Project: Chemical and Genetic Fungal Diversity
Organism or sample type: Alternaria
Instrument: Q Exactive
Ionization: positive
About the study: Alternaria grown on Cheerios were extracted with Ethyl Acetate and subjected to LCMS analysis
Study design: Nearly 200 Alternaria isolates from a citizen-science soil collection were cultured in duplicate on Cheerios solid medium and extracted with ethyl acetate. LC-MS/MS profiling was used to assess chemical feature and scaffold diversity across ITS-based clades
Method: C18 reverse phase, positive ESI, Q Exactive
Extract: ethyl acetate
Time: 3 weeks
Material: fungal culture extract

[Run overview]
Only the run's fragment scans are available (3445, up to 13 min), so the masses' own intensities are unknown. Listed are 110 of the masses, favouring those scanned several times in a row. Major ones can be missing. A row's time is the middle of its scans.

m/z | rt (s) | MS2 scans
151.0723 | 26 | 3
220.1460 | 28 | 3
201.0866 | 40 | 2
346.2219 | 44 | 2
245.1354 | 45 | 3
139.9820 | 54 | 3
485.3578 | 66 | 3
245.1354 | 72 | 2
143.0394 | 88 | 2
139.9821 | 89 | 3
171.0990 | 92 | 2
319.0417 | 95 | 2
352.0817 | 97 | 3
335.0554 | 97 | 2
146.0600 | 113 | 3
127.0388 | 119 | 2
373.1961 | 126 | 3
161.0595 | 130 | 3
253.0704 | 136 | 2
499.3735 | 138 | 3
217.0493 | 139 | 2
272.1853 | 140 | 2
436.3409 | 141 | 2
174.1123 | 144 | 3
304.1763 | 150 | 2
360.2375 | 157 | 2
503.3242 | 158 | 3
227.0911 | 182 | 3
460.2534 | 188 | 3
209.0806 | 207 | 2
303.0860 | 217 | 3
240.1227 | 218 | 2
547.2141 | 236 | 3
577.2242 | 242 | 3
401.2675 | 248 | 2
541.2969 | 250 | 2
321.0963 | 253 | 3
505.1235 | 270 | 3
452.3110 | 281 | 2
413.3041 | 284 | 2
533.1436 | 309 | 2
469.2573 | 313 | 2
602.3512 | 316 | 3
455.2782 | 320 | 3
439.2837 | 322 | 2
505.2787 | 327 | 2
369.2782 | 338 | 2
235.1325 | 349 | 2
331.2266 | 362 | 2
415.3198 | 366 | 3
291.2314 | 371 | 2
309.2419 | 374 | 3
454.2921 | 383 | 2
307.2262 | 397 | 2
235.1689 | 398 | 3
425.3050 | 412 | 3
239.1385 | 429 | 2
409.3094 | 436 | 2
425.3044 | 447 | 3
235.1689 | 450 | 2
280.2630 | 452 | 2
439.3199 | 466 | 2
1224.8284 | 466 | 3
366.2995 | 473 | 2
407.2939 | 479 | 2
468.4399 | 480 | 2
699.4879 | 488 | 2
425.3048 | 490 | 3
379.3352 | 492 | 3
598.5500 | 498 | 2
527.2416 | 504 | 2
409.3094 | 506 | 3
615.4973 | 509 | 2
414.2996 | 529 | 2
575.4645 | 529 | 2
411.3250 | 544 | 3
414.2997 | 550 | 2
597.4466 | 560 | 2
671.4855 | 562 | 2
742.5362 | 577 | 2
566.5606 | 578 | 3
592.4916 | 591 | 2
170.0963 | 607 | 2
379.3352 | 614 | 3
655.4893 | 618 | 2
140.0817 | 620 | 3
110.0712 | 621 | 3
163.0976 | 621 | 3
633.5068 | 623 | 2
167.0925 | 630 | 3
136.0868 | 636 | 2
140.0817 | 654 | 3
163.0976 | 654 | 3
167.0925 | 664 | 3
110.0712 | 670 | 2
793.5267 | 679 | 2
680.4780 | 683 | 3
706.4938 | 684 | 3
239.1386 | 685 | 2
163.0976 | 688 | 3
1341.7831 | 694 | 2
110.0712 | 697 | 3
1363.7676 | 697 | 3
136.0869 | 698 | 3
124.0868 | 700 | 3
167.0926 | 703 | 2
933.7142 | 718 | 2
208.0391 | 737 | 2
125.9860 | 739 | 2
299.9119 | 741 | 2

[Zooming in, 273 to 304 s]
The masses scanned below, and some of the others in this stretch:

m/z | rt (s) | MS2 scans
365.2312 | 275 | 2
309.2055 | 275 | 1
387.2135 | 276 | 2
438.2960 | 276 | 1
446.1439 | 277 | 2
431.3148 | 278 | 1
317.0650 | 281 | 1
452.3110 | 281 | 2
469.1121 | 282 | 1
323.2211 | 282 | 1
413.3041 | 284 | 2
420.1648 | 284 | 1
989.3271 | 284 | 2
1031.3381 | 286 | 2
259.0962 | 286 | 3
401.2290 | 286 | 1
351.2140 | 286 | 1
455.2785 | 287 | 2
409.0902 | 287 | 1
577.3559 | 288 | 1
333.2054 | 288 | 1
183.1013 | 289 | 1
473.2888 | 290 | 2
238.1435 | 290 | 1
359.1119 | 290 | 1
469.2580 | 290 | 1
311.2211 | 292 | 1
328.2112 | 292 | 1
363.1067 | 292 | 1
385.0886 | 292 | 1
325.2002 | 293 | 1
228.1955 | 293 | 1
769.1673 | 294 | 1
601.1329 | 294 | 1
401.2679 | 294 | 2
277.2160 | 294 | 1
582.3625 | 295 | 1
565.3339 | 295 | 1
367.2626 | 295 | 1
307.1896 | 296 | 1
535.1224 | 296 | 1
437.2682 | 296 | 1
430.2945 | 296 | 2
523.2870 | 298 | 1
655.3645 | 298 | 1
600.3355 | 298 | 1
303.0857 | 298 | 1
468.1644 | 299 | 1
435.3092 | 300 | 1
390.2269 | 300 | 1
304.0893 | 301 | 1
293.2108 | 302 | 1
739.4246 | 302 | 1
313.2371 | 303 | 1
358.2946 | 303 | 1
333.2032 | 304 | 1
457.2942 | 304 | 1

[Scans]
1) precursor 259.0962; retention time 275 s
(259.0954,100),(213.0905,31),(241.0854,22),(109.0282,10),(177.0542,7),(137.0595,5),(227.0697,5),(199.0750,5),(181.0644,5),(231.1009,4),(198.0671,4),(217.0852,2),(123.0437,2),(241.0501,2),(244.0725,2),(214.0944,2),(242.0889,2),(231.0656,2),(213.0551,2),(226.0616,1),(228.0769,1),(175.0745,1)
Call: C15H15O4+; most likely C15H14O4 as [M+H]+. No structure assigned.
Peaks:
259.0954 = precursor
241.0854 = C15H13O3+ (loss of H2O)
231.1009 = C14H15O3+ (loss of CO)
231.0656 = C13H11O4+ (loss of C2H4)
227.0697 = C14H11O3+ (loss of CH4O)
217.0852 = C13H13O3+ (loss of C2H2O)
213.0905 = C14H13O2+ (loss of CH2O2)
213.0551 = C13H9O3+ (loss of C2H6O)
199.0750 = C13H11O2+ (loss of C2H4O2)
198.0671 = C13H10O2+•
181.0644 = C13H9O+ (loss of C2H6O3)
177.0542 = C10H9O3+ (loss of C5H6O)
137.0595 = C8H9O2+
123.0437 = C7H7O2+
109.0282 = C6H5O2+

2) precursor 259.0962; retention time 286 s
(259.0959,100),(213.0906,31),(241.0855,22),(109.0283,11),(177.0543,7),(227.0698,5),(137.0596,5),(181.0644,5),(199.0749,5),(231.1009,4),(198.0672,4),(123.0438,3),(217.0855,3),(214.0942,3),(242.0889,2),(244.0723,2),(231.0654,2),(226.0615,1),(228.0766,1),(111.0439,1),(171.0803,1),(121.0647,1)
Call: The ion is C15H15O4+.
Peaks:
259.0959 = precursor
241.0855 = C15H13O3+ (loss of H2O)
231.1009 = C14H15O3+ (loss of CO)
231.0654 = C13H11O4+ (loss of C2H4)
227.0698 = C14H11O3+ (loss of CH4O)
217.0855 = C13H13O3+ (loss of C2H2O)
213.0906 = C14H13O2+ (loss of CH2O2)
199.0749 = C13H11O2+ (loss of C2H4O2)
198.0672 = C13H10O2+•
181.0644 = C13H9O+ (loss of C2H6O3)
177.0543 = C10H9O3+ (loss of C5H6O)
171.0803 = C12H11O+ (loss of C3H4O3)
137.0596 = C8H9O2+
123.0438 = C7H7O2+
111.0439 = C6H7O2+
109.0283 = C6H5O2+

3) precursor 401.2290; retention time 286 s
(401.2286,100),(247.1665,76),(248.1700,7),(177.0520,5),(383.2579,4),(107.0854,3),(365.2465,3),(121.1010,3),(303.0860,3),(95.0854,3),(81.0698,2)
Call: C22H34NaO5+; most likely C22H34O5 as [M+Na]+. No structure assigned.
Peaks:
401.2286 = precursor
247.1665 = C14H24NaO2+
177.0520 = C8H10NaO3+
107.0854 = C8H11+

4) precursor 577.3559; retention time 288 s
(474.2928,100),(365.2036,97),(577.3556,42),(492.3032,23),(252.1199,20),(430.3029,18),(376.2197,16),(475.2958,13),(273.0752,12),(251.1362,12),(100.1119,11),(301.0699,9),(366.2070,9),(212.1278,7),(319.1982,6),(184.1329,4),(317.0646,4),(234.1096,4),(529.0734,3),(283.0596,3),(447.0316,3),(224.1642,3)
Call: C28H50N4NaO7+; most likely C28H50N4O7 as [M+Na]+. No structure assigned.
Peaks:
577.3556 = precursor
492.3032 = C24H43N3NaO6+ (loss of C4H7NO)
474.2928 = C24H41N3NaO5+
430.3029 = C23H41N3NaO3+
376.2197 = C18H31N3NaO4+
252.1199 = C11H19NNaO4+
251.1362 = C11H20N2NaO3+
212.1278 = C11H18NO3+
100.1119 = C6H14N+

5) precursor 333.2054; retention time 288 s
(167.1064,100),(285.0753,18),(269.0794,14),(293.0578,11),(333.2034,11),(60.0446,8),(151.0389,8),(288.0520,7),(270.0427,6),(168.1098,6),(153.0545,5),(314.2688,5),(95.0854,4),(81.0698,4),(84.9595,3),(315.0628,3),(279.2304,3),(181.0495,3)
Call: The ion is C20H29O4+.
Peaks:
333.2034 = precursor
167.1064 = C10H15O2+
153.0545 = C8H9O3+
151.0389 = C8H7O3+
95.0854 = C7H11+
81.0698 = C6H9+

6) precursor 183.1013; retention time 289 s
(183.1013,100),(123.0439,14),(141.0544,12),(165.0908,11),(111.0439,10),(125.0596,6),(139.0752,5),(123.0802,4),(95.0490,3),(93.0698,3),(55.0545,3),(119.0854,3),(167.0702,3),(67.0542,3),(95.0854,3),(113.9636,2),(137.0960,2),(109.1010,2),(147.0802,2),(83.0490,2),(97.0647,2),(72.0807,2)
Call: The ion is C10H15O3+.
Peaks:
183.1013 = precursor
167.0702 = C9H11O3+ (loss of CH4)
165.0908 = C10H13O2+ (loss of H2O)
147.0802 = C10H11O+ (loss of 2 H2O)
141.0544 = C7H9O3+ (loss of C3H6)
139.0752 = C8H11O2+ (loss of C2H4O)
137.0960 = C9H13O+ (loss of CH2O2)
125.0596 = C7H9O2+ (loss of C3H6O)
123.0802 = C8H11O+ (loss of C2H4O2)
123.0439 = C7H7O2+ (loss of C3H8O)
119.0854 = C9H11+ (loss of CH2O2 + H2O)
111.0439 = C6H7O2+ (loss of C4H8O)
109.1010 = C8H13+ (loss of C2H2O3)
97.0647 = C6H9O+ (loss of C4H6O2)
95.0854 = C7H11+ (loss of C3H4O3)
95.0490 = C6H7O+ (loss of C4H8O2)
93.0698 = C7H9+ (loss of C3H6O3)
83.0490 = C5H7O+
67.0542 = C5H7+
55.0545 = C4H7+

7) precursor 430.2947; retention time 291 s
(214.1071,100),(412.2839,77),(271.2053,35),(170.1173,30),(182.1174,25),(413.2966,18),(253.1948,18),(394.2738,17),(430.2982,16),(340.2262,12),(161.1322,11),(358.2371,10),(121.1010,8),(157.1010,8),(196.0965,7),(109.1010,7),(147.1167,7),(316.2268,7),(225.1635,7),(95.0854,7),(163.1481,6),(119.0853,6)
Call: [M+H]+ of C26H39NO4; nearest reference CCC(C)c1c(O)c(C(=O)C2C3C(C)CC(C)CC3C=CC2C2(C)OC2C)c(O)n1C, or a close isomer.
Peaks:
430.2982 = precursor
412.2839 = C26H38NO3+ (loss of H2O)
394.2738 = C26H36NO2+ (loss of 2 H2O)
358.2371 = C22H32NO3+ (loss of C4H8O)
340.2262 = C22H30NO2+ (loss of C4H10O2)
316.2268 = C20H30NO2+
225.1635 = C17H21+
214.1071 = C10H16NO4+
196.0965 = C10H14NO3+
182.1174 = C10H16NO2+
170.1173 = C9H16NO2+
163.1481 = C12H19+
161.1322 = C12H17+
147.1167 = C11H15+
119.0853 = C9H11+
109.1010 = C8H13+
95.0854 = C7H11+

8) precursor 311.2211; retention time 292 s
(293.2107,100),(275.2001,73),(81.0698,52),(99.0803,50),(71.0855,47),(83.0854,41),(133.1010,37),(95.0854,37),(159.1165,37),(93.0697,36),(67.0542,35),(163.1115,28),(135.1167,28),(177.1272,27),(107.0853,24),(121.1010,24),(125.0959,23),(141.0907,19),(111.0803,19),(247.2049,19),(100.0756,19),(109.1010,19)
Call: The ion is C18H31O4+.
Peaks:
293.2107 = C18H29O3+ (loss of H2O)
275.2001 = C18H27O2+ (loss of 2 H2O)
247.2049 = C17H27O+ (loss of CH2O2 + H2O)
177.1272 = C12H17O+
163.1115 = C11H15O+
159.1165 = C12H15+
141.0907 = C8H13O2+
135.1167 = C10H15+
133.1010 = C10H13+
125.0959 = C8H13O+
111.0803 = C7H11O+
109.1010 = C8H13+
107.0853 = C8H11+
99.0803 = C6H11O+
95.0854 = C7H11+
93.0697 = C7H9+
83.0854 = C6H11+
81.0698 = C6H9+
71.0855 = C5H11+
67.0542 = C5H7+

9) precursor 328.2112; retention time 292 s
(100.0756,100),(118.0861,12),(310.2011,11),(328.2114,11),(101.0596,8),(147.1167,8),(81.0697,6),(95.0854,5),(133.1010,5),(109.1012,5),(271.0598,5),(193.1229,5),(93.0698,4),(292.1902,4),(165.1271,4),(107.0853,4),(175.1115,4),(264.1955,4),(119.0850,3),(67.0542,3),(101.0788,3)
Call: The ion is C17H30NO5+.
Peaks:
328.2114 = precursor
310.2011 = C17H28NO4+ (loss of H2O)
292.1902 = C17H26NO3+ (loss of 2 H2O)
193.1229 = C12H17O2+
165.1271 = C11H17O+
147.1167 = C11H15+
133.1010 = C10H13+
118.0861 = C5H12NO2+
109.1012 = C8H13+
101.0596 = C5H9O2+
100.0756 = C5H10NO+
95.0854 = C7H11+
93.0698 = C7H9+
81.0697 = C6H9+

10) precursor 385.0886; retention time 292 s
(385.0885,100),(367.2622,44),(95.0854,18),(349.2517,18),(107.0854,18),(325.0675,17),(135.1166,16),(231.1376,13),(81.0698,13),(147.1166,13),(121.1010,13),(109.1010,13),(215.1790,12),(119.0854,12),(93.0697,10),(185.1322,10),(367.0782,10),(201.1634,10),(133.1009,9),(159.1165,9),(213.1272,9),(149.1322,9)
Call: C18H18NaO8+; most likely C18H18O8 as [M+Na]+. No structure assigned. A better scan would help confirm this.
Ranked candidates for C18H18O8 [M+Na]+:
10% COc1cc(O)c(Oc2cc(C)cc(O)c2C(=O)O)c(COC(C)=O)c1 (in silico)
90% none of these
Peaks:
385.0885 = precursor
367.0782 = C18H16NaO7+ (loss of H2O)
325.0675 = C16H14NaO6+ (loss of C2H4O2)
213.1272 = C15H17O+
185.1322 = C14H17+
159.1165 = C12H15+
147.1166 = C11H15+
135.1166 = C10H15+
133.1009 = C10H13+
119.0854 = C9H11+
109.1010 = C8H13+
107.0854 = C8H11+
95.0854 = C7H11+
93.0697 = C7H9+
81.0698 = C6H9+

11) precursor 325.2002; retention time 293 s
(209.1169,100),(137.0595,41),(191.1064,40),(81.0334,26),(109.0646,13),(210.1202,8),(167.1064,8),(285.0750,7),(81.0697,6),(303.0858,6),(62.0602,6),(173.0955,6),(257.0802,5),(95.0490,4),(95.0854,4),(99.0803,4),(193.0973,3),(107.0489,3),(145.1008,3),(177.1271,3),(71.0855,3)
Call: The ion is C18H29O5+.
Peaks:
209.1169 = C12H17O3+
191.1064 = C12H15O2+
173.0955 = C12H13O+
167.1064 = C10H15O2+
137.0595 = C8H9O2+
109.0646 = C7H9O+
95.0490 = C6H7O+
81.0697 = C6H9+
81.0334 = C5H5O+

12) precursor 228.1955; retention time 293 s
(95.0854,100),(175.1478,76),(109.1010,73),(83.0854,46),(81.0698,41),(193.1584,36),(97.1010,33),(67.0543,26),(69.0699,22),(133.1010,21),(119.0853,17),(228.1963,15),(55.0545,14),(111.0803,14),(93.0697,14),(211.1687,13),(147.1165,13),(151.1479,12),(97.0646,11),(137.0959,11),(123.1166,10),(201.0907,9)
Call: The ion is C13H26NO2+.
Peaks:
228.1963 = precursor
211.1687 = C13H23O2+ (loss of NH3)
193.1584 = C13H21O+ (loss of H2O + NH3)
175.1478 = C13H19+ (loss of 2 H2O + NH3)
151.1479 = C11H19+ (loss of C2H7NO2)
147.1165 = C11H15+
133.1010 = C10H13+
123.1166 = C9H15+
119.0853 = C9H11+
111.0803 = C7H11O+
109.1010 = C8H13+
97.1010 = C7H13+
97.0646 = C6H9O+
95.0854 = C7H11+
93.0697 = C7H9+
83.0854 = C6H11+
81.0698 = C6H9+
69.0699 = C5H9+
67.0543 = C5H7+
55.0545 = C4H7+

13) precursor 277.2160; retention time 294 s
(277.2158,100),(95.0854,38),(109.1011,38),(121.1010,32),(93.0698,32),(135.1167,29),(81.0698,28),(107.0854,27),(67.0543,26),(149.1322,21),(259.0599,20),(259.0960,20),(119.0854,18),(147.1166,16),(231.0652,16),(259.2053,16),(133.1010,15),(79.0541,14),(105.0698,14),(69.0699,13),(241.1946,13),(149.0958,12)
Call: The ion is C18H29O2+.
Peaks:
277.2158 = precursor
259.2053 = C18H27O+ (loss of H2O)
241.1946 = C18H25+ (loss of 2 H2O)
149.1322 = C11H17+
149.0958 = C10H13O+
147.1166 = C11H15+
135.1167 = C10H15+
133.1010 = C10H13+
119.0854 = C9H11+
109.1011 = C8H13+
107.0854 = C8H11+
105.0698 = C8H9+
95.0854 = C7H11+
93.0698 = C7H9+
81.0698 = C6H9+
79.0541 = C6H7+
69.0699 = C5H9+
67.0543 = C5H7+

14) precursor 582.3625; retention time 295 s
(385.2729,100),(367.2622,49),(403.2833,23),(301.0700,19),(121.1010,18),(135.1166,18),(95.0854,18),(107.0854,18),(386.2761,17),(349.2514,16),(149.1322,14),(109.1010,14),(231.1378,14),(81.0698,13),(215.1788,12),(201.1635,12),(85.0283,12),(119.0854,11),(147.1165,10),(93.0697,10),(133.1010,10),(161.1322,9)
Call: C31H52NO9+; most likely C31H48O9 as [M+NH4]+. No structure assigned.
Peaks:
403.2833 = C25H39O4+
385.2729 = C25H37O3+
301.0700 = C16H13O6+
231.1378 = C15H19O2+
215.1788 = C16H23+
201.1635 = C15H21+
161.1322 = C12H17+
149.1322 = C11H17+
147.1165 = C11H15+
135.1166 = C10H15+
133.1010 = C10H13+
119.0854 = C9H11+
109.1010 = C8H13+
107.0854 = C8H11+
95.0854 = C7H11+
93.0697 = C7H9+
85.0283 = C4H5O2+
81.0698 = C6H9+

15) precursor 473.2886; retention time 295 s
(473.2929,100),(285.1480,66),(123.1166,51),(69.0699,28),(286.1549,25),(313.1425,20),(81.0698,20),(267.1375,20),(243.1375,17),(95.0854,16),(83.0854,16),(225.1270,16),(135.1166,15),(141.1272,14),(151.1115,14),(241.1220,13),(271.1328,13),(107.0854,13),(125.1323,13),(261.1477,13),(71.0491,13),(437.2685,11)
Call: Candidate ion formulas, none certain: C28H41O6+, score 0.89. If C28H41O6+: assigned product ions: 437.2685 C28H37O4+, 313.1425 C19H21O4+, 285.1480 C18H21O3+, 271.1328 C17H19O3+, 267.1375 C18H19O2+, 261.1477 C16H21O3+, 243.1375 C16H19O2+, 241.1220 C16H17O2+, 225.1270 C16H17O+, 151.1115 C10H15O+, 141.1272 C9H17O+, 135.1166 C10H15+, 125.1323 C9H17+, 123.1166 C9H15+, 107.0854 C8H11+, 95.0854 C7H11+, 83.0854 C6H11+, 81.0698 C6H9+, 71.0491 C4H7O+, 69.0699 C5H9+. Mass differences fit 2 H2O to 437.2685.

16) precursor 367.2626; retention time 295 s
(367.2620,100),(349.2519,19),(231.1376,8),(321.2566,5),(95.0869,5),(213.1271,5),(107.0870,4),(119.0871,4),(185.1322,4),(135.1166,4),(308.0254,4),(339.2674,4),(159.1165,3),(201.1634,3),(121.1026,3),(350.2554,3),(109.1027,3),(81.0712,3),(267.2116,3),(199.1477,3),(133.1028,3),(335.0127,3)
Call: The ion is C25H35O2+.
Peaks:
367.2620 = precursor
349.2519 = C25H33O+ (loss of H2O)
339.2674 = C24H35O+ (loss of CO)
321.2566 = C24H33+ (loss of CH2O2)
231.1376 = C15H19O2+
213.1271 = C15H17O+
201.1634 = C15H21+
199.1477 = C15H19+
185.1322 = C14H17+
159.1165 = C12H15+
135.1166 = C10H15+

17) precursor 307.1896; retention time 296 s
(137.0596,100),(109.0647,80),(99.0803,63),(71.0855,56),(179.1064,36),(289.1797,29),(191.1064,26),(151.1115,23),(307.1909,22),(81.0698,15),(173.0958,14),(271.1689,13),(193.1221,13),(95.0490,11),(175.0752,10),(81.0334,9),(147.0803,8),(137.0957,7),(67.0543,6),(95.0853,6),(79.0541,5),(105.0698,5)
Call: The ion is C18H27O4+.
Peaks:
307.1909 = precursor
289.1797 = C18H25O3+ (loss of H2O)
271.1689 = C18H23O2+ (loss of 2 H2O)
193.1221 = C12H17O2+
191.1064 = C12H15O2+
179.1064 = C11H15O2+
175.0752 = C11H11O2+
173.0958 = C12H13O+
151.1115 = C10H15O+
147.0803 = C10H11O+
137.0957 = C9H13O+
137.0596 = C8H9O2+
109.0647 = C7H9O+
105.0698 = C8H9+
99.0803 = C6H11O+
95.0853 = C7H11+
95.0490 = C6H7O+
81.0698 = C6H9+
81.0334 = C5H5O+
79.0541 = C6H7+
71.0855 = C5H11+
67.0543 = C5H7+

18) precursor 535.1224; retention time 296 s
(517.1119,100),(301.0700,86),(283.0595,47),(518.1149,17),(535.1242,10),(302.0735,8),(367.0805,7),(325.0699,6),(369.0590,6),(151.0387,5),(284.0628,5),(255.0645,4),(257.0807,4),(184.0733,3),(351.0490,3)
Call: C28H23O11+; most likely C28H22O11 as [M+H]+. No structure assigned.
Peaks:
535.1242 = precursor
517.1119 = C28H21O10+ (loss of H2O)
369.0590 = C19H13O8+
367.0805 = C20H15O7+
325.0699 = C18H13O6+
301.0700 = C16H13O6+
283.0595 = C16H11O5+
151.0387 = C8H7O3+

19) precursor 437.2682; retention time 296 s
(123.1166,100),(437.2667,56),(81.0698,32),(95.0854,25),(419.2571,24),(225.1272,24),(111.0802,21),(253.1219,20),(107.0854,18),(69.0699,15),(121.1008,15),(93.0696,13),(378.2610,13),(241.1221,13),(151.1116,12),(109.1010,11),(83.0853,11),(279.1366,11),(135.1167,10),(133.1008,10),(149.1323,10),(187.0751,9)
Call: The ion is C28H37O4+.
Peaks:
437.2667 = precursor
419.2571 = C28H35O3+ (loss of H2O)
279.1366 = C19H19O2+
253.1219 = C17H17O2+
241.1221 = C16H17O2+
225.1272 = C16H17O+
187.0751 = C12H11O2+
151.1116 = C10H15O+
149.1323 = C11H17+
135.1167 = C10H15+
133.1008 = C10H13+
123.1166 = C9H15+
111.0802 = C7H11O+
109.1010 = C8H13+
107.0854 = C8H11+
95.0854 = C7H11+
93.0696 = C7H9+
83.0853 = C6H11+
81.0698 = C6H9+
69.0699 = C5H9+

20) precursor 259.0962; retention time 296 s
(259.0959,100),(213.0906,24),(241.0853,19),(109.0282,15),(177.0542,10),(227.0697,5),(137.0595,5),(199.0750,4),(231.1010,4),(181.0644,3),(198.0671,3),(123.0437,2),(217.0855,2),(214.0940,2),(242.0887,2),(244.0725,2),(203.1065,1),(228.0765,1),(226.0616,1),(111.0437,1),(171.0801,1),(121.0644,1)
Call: The ion is C15H15O4+.
Peaks:
259.0959 = precursor
241.0853 = C15H13O3+ (loss of H2O)
231.1010 = C14H15O3+ (loss of CO)
227.0697 = C14H11O3+ (loss of CH4O)
217.0855 = C13H13O3+ (loss of C2H2O)
213.0906 = C14H13O2+ (loss of CH2O2)
203.1065 = C13H15O2+ (loss of C2O2)
199.0750 = C13H11O2+ (loss of C2H4O2)
198.0671 = C13H10O2+•
181.0644 = C13H9O+ (loss of C2H6O3)
177.0542 = C10H9O3+ (loss of C5H6O)
171.0801 = C12H11O+ (loss of C3H4O3)
137.0595 = C8H9O2+
123.0437 = C7H7O2+
111.0437 = C6H7O2+
109.0282 = C6H5O2+

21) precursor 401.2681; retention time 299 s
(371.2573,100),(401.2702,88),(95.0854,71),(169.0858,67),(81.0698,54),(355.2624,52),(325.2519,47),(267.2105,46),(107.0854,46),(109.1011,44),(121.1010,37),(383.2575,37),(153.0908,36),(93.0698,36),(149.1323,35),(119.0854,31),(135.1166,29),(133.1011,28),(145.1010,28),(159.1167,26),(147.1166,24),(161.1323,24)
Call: The ion is C25H37O4+.
Peaks:
401.2702 = precursor
383.2575 = C25H35O3+ (loss of H2O)
371.2573 = C24H35O3+ (loss of CH2O)
355.2624 = C24H35O2+ (loss of CH2O2)
325.2519 = C23H33O+ (loss of C2H4O3)
267.2105 = C20H27+
169.0858 = C9H13O3+
161.1323 = C12H17+
159.1167 = C12H15+
153.0908 = C9H13O2+
149.1323 = C11H17+
147.1166 = C11H15+
145.1010 = C11H13+
135.1166 = C10H15+
133.1011 = C10H13+
119.0854 = C9H11+
109.1011 = C8H13+
107.0854 = C8H11+
95.0854 = C7H11+
93.0698 = C7H9+
81.0698 = C6H9+

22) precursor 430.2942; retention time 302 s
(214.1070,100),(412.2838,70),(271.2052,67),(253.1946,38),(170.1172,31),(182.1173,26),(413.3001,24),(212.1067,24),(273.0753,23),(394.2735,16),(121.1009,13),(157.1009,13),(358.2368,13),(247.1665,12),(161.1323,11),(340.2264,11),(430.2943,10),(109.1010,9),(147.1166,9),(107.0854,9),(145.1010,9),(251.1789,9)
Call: Level 3: C26H39NO4 | [M+H]+ | CC1(C2C=CC3CC(C)CC(C)C3C2C(=O)c2c(O)c(C(C)CC)n(C)c2O)OC1C or isomer.
Peaks:
430.2943 = precursor
412.2838 = C26H38NO3+ (loss of H2O)
394.2735 = C26H36NO2+ (loss of 2 H2O)
358.2368 = C22H32NO3+ (loss of C4H8O)
340.2264 = C22H30NO2+ (loss of C4H10O2)
214.1070 = C10H16NO4+
182.1173 = C10H16NO2+
170.1172 = C9H16NO2+
161.1323 = C12H17+
147.1166 = C11H15+
145.1010 = C11H13+
109.1010 = C8H13+
107.0854 = C8H11+

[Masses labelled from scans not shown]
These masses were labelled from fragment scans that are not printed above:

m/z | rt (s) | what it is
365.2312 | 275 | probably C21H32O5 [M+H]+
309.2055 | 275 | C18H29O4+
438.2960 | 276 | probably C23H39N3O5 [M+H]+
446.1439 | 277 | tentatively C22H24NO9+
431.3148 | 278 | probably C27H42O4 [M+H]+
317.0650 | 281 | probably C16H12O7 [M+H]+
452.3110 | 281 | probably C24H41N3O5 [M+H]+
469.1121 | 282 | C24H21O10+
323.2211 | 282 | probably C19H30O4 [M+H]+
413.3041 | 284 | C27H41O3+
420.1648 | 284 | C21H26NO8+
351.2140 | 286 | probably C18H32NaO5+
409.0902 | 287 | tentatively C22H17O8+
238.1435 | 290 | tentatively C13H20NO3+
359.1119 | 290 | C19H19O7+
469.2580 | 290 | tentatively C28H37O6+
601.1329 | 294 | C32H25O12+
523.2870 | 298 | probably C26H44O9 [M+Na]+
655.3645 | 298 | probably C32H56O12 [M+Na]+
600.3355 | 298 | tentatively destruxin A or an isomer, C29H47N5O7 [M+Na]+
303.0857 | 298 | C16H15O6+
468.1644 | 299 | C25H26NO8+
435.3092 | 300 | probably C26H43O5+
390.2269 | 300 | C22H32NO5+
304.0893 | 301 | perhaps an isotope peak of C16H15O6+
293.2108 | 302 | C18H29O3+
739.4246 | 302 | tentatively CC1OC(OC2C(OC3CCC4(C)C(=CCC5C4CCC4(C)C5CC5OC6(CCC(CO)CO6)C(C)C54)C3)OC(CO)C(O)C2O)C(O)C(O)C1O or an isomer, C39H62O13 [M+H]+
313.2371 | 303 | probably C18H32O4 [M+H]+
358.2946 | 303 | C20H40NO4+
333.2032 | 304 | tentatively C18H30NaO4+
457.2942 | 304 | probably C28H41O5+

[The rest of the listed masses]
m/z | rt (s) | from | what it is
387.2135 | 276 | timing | probably [M+Na]+ of the molecule that gives 365.2312 (C21H32O5)
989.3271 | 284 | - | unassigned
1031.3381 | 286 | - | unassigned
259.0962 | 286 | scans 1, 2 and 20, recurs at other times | probably C15H14O4 [M+H]+ (perhaps background, or a peak's tail)
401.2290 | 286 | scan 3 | probably C22H34O5 [M+Na]+
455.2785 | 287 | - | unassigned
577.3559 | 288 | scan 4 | probably C28H50N4O7 [M+Na]+
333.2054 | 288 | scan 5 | C20H29O4+
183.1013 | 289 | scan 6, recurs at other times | C10H15O3+ (perhaps background, or a peak's tail)
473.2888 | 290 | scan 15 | unassigned
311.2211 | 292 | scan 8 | C18H31O4+
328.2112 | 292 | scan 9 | C17H30NO5+
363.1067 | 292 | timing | probably [M+H]+ of the molecule that gives 385.0886 (C18H18O8)
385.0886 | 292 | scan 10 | probably C18H18O8 [M+Na]+
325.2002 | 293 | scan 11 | C18H29O5+
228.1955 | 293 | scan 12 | C13H26NO2+
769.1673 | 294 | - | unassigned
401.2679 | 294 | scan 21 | C25H37O4+
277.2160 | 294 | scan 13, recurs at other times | C18H29O2+ (perhaps background, or a peak's tail)
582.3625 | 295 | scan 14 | probably C31H48O9 [M+NH4]+
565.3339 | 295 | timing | probably [M+H]+ of the molecule that gives 582.3625 (C31H48O9)
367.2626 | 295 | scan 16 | C25H35O2+
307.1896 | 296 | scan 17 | C18H27O4+
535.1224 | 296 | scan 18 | probably C28H22O11 [M+H]+
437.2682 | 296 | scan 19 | C28H37O4+
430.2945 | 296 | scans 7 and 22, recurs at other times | tentatively CCC(C)c1c(O)c(C(=O)C2C3C(C)CC(C)CC3C=CC2C2(C)OC2C)c(O)n1C or an isomer, C26H39NO4 [M+H]+ (perhaps background, or a peak's tail)

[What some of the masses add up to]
- At 275 s, 2 masses probably come from one molecule, C21H32O5: 365.2312 [M+H]+ and 387.2135 [M+Na]+.
- At 292 s, 2 masses probably come from one molecule, C18H18O8: 385.0886 [M+Na]+ and 363.1067 [M+H]+.
- At 295 s, 2 masses probably come from one molecule, C31H48O9: 582.3625 [M+NH4]+ and 565.3339 [M+H]+.